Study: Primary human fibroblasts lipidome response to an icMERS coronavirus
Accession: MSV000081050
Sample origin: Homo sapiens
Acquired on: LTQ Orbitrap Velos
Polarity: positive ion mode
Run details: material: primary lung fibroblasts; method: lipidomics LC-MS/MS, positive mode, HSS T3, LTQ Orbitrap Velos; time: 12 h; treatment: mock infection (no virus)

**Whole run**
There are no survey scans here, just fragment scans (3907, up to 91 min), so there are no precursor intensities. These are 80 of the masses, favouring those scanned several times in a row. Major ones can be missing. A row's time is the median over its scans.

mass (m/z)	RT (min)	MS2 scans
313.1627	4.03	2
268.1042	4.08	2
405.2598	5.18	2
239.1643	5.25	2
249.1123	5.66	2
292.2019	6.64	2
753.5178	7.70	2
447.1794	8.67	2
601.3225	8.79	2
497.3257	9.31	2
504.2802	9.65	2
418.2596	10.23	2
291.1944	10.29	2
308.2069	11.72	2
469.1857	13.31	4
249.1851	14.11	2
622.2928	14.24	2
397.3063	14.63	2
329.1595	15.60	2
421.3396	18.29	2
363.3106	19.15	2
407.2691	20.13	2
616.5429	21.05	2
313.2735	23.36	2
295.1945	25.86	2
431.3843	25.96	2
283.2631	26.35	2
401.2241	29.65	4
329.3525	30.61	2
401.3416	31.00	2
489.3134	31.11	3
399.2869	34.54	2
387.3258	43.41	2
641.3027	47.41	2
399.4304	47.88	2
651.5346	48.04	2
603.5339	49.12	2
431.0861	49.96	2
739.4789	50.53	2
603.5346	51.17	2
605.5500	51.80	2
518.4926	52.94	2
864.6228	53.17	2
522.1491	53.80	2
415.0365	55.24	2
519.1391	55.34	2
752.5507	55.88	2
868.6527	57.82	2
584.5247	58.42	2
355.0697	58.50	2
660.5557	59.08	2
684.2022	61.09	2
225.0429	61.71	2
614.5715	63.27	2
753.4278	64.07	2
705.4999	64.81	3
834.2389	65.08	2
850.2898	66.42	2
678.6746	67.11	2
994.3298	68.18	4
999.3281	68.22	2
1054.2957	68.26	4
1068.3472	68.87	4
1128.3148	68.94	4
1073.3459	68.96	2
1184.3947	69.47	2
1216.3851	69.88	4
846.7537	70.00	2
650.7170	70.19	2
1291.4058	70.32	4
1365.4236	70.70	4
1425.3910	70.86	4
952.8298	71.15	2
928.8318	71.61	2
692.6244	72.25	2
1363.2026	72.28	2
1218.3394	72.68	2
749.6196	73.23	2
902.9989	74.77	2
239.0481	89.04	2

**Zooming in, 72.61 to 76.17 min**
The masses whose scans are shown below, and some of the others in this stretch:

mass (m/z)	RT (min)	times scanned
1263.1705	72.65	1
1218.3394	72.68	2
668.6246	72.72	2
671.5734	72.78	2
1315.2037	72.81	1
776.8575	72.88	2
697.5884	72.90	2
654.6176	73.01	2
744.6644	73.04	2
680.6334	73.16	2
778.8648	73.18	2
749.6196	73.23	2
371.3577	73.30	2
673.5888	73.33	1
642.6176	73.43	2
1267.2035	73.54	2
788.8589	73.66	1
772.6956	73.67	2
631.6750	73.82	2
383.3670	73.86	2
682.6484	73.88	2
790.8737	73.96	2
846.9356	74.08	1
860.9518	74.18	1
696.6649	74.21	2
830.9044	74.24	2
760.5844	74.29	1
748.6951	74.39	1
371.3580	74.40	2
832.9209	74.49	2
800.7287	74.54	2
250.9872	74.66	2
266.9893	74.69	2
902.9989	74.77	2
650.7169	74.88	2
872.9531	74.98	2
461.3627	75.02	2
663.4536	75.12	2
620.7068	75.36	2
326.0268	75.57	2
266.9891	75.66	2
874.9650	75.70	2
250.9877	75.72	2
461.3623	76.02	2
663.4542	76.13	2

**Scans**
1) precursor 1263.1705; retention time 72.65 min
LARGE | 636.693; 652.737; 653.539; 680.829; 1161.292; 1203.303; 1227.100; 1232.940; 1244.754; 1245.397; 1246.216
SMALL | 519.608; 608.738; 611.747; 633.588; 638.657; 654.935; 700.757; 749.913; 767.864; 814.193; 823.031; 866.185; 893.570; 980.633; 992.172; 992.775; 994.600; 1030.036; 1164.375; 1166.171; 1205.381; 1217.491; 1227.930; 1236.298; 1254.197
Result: Best ion formula, uncertain: C86H152NO4+. This ion alone may not settle the call.

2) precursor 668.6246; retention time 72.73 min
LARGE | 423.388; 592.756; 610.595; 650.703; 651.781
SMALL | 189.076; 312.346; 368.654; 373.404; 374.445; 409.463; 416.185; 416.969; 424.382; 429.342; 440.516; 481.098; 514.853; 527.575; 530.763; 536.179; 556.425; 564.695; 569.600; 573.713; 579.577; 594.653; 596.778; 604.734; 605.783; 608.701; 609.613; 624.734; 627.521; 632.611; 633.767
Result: Reads as inorganic or metal-containing ion. (p = 0.65)

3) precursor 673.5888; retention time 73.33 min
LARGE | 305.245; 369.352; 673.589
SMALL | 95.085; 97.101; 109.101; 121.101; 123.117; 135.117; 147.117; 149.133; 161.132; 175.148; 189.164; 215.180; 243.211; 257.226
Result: Likely formula C45H78O2 ([M+Na]+, ion C45H78NaO2+). (p = 0.97). Likely class: Steroids and steroid derivatives.
Peak assignments: 95.085 = C7H11+; 109.101 = C8H13+; 123.117 = C9H15+; 135.117 = C10H15+; 147.117 = C11H15+; 149.133 = C11H17+; 161.132 = C12H17+; 175.148 = C13H19+; 215.180 = C16H23+; 243.211 = C18H27+; 305.245 = C18H34NaO2+; 369.352 = C27H45+; 673.589 = precursor

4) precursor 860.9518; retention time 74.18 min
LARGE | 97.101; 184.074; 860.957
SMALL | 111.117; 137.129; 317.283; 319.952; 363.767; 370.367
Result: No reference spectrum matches. No formula scored well. Small ions: 111.117 C8H15+, 97.101 C7H13+.

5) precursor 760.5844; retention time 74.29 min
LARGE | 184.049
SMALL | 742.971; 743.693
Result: Ion formula C42H83NO8P+; adduct and structure open. (p = 0.92) Likely class: Glycerophospholipids.

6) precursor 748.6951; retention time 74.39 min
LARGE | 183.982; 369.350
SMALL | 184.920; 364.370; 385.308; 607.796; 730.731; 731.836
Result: Lipid: CE 24:3 (C51H86O2, [M+NH4]+).
Peak assignments: 369.350 = C27H45+

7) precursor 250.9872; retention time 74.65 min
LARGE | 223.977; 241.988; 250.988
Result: Reads as inorganic or metal-containing ion. (p = 0.80)

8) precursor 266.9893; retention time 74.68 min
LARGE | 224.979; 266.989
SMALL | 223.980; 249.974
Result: Reads as inorganic or metal-containing ion. (p = 0.80)

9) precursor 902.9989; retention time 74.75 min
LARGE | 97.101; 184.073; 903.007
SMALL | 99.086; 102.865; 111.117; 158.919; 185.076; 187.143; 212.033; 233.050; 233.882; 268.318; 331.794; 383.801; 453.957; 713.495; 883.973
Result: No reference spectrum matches. No formula scored well. Small ions: 111.117 C8H15+, 97.101 C7H13+.

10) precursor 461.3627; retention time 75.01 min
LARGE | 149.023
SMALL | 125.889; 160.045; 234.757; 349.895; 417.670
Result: Best ion formula, uncertain: C29H49O4+. (p = 0.63). Likely class: Benzene and substituted derivatives.
Peak assignments: 149.023 = C8H5O3+
Possible structures for C29H48O4 [M+H]+ (probability): 1-O-decyl 2-O-undecyl benzene-1,2-dicarboxylate, CCCCCCCCCCCOC(=O)c1ccccc1C(=O)OCCCCCCCCCC 20%; 1-O-decyl 2-O-(9-methyldecyl) benzene-1,2-dicarboxylate, CCCCCCCCCCOC(=O)c1ccccc1C(=O)OCCCCCCCCC(C)C 5%; CCCCCCCCCCCCCCOC(=O)c1ccccc1C(=O)OC(C)CCC(C)C 3%; 1-O-butyl 2-O-heptadecyl benzene-1,2-dicarboxylate, CCCCCCCCCCCCCCCCCOC(=O)c1ccccc1C(=O)OCCCC 3%; 2-O-(8-methylnonyl) 1-O-undecyl benzene-1,2-dicarboxylate, CCCCCCCCCCCOC(=O)c1ccccc1C(=O)OCCCCCCCC(C)C 3%; none of these 66%

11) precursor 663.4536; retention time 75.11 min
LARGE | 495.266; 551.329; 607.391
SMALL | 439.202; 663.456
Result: [M+H]+ of C42H63O4P, probably Tris(2,4-di-tert-butylphenyl)phosphate, CC(C)(C)c1ccc(OP(=O)(Oc2ccc(C(C)(C)C)cc2C(C)(C)C)Oc2ccc(C(C)(C)C)cc2C(C)(C)C)c(C(C)(C)C)c1. (p = 0.80). Likely class: Organic phosphoric acids and derivatives.
Peak assignments: 439.202 = C26H32O4P+; 495.266 = C30H40O4P+ loss of C12H24; 551.329 = C34H48O4P+ loss of C8H16; 607.391 = C38H56O4P+ loss of C4H8; 663.456 = precursor
Possible structures for C42H63O4P [M+H]+ (probability): Tris(2,4-di-tert-butylphenyl)phosphate, CC(C)(C)c1ccc(OP(=O)(Oc2ccc(C(C)(C)C)cc2C(C)(C)C)Oc2ccc(C(C)(C)C)cc2C(C)(C)C)c(C(C)(C)C)c1 80%; tris(3,5-ditert-butylphenyl) phosphate, CC(C)(C)c1cc(OP(=O)(Oc2cc(C(C)(C)C)cc(C(C)(C)C)c2)Oc2cc(C(C)(C)C)cc(C(C)(C)C)c2)cc(C(C)(C)C)c1 4%; none of these 16%

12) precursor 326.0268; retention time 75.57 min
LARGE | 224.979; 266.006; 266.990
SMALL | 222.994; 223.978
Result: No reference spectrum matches. Ranked ion formulas (unconfirmed): C12H12N3O4S2+ 0.41. Losses from the precursor: C2H4O2 to 266.006.

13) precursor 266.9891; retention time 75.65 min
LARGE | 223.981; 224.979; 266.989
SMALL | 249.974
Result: Reads as inorganic or metal-containing ion. (p = 0.80)

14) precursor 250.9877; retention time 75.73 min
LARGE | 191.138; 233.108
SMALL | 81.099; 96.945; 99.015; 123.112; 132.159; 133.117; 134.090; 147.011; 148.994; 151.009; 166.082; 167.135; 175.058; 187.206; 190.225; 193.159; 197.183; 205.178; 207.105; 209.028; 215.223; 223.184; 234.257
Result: Reads as inorganic or metal-containing ion. This scan alone may not settle the call. (p = 0.78)

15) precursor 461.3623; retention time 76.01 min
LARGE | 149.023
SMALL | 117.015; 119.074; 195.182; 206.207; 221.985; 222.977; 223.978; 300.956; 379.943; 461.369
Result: Likely formula C29H48O4 ([M+H]+, ion C29H49O4+). (p = 0.83). Likely class: Benzene and substituted derivatives.
Peak assignments: 149.023 = C8H5O3+
Possible structures for C29H48O4 [M+H]+ (probability): 1-O-decyl 2-O-undecyl benzene-1,2-dicarboxylate, CCCCCCCCCCCOC(=O)c1ccccc1C(=O)OCCCCCCCCCC 15%; 2-henicosoxycarbonylbenzoic acid, CCCCCCCCCCCCCCCCCCCCCOC(=O)c1ccccc1C(=O)O 5%; 1-O-octyl 2-O-tridecyl benzene-1,2-dicarboxylate, CCCCCCCCCCCCCOC(=O)c1ccccc1C(=O)OCCCCCCCC 4%; none of these 76%

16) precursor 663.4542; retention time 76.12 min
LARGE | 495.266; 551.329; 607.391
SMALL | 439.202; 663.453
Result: [M+H]+ of C42H63O4P, probably Tris(2,4-di-tert-butylphenyl)phosphate, CC(C)(C)c1ccc(OP(=O)(Oc2ccc(C(C)(C)C)cc2C(C)(C)C)Oc2ccc(C(C)(C)C)cc2C(C)(C)C)c(C(C)(C)C)c1. (p = 0.80). Likely class: Organic phosphoric acids and derivatives.
Peak assignments: 439.202 = C26H32O4P+; 495.266 = C30H40O4P+ loss of C12H24; 551.329 = C34H48O4P+ loss of C8H16; 607.391 = C38H56O4P+ loss of C4H8; 663.453 = precursor
Possible structures for C42H63O4P [M+H]+ (probability): Tris(2,4-di-tert-butylphenyl)phosphate, CC(C)(C)c1ccc(OP(=O)(Oc2ccc(C(C)(C)C)cc2C(C)(C)C)Oc2ccc(C(C)(C)C)cc2C(C)(C)C)c(C(C)(C)C)c1 80%; tris(3,5-ditert-butylphenyl) phosphate, CC(C)(C)c1cc(OP(=O)(Oc2cc(C(C)(C)C)cc(C(C)(C)C)c2)Oc2cc(C(C)(C)C)cc(C(C)(C)C)c2)cc(C(C)(C)C)c1 4%; none of these 16%

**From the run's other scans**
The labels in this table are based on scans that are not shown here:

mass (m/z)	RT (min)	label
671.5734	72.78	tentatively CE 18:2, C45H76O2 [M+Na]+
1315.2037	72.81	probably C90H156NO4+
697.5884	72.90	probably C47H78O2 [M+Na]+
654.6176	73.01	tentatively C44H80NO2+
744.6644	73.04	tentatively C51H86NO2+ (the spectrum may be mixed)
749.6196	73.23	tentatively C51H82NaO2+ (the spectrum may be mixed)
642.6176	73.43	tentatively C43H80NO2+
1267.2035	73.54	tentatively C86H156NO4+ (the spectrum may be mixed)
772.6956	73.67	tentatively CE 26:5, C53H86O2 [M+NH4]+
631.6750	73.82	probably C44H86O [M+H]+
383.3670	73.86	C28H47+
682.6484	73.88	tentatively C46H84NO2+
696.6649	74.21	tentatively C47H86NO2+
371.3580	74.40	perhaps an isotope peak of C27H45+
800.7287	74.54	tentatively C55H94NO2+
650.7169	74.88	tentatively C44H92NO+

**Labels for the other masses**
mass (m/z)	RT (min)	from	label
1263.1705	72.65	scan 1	tentatively C86H152NO4+
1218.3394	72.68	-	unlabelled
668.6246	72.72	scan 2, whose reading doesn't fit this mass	unlabelled
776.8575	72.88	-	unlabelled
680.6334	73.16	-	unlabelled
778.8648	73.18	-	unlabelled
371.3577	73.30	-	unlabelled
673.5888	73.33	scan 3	probably C45H78O2 [M+Na]+
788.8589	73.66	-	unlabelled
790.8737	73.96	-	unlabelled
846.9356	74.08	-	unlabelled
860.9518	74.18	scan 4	unlabelled
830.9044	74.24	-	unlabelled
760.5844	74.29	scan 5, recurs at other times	C42H83NO8P+ (perhaps background, or a peak's tail)
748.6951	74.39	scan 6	CE 24:3, C51H86O2 [M+NH4]+
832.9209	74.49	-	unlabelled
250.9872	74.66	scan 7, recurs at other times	probably an inorganic or metal-containing ion (perhaps background, or a peak's tail)
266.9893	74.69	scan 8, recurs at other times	probably an inorganic or metal-containing ion (perhaps background, or a peak's tail)
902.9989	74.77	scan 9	unlabelled
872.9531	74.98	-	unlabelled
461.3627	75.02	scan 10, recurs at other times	tentatively C29H49O4+ (perhaps background, or a peak's tail)
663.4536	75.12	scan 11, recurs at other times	likely Tris(2,4-di-tert-butylphenyl)phosphate, C42H63O4P [M+H]+, usually a lab contaminant (perhaps background, or a peak's tail)
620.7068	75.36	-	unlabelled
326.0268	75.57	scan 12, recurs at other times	unlabelled (perhaps background, or a peak's tail)
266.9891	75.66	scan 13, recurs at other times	probably an inorganic or metal-containing ion (perhaps background, or a peak's tail)
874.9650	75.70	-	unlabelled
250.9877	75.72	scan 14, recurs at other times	probably an inorganic or metal-containing ion (perhaps background, or a peak's tail)
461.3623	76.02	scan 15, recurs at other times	probably C29H48O4 [M+H]+ (perhaps background, or a peak's tail)
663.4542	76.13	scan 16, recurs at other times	likely Tris(2,4-di-tert-butylphenyl)phosphate, C42H63O4P [M+H]+, usually a lab contaminant (perhaps background, or a peak's tail)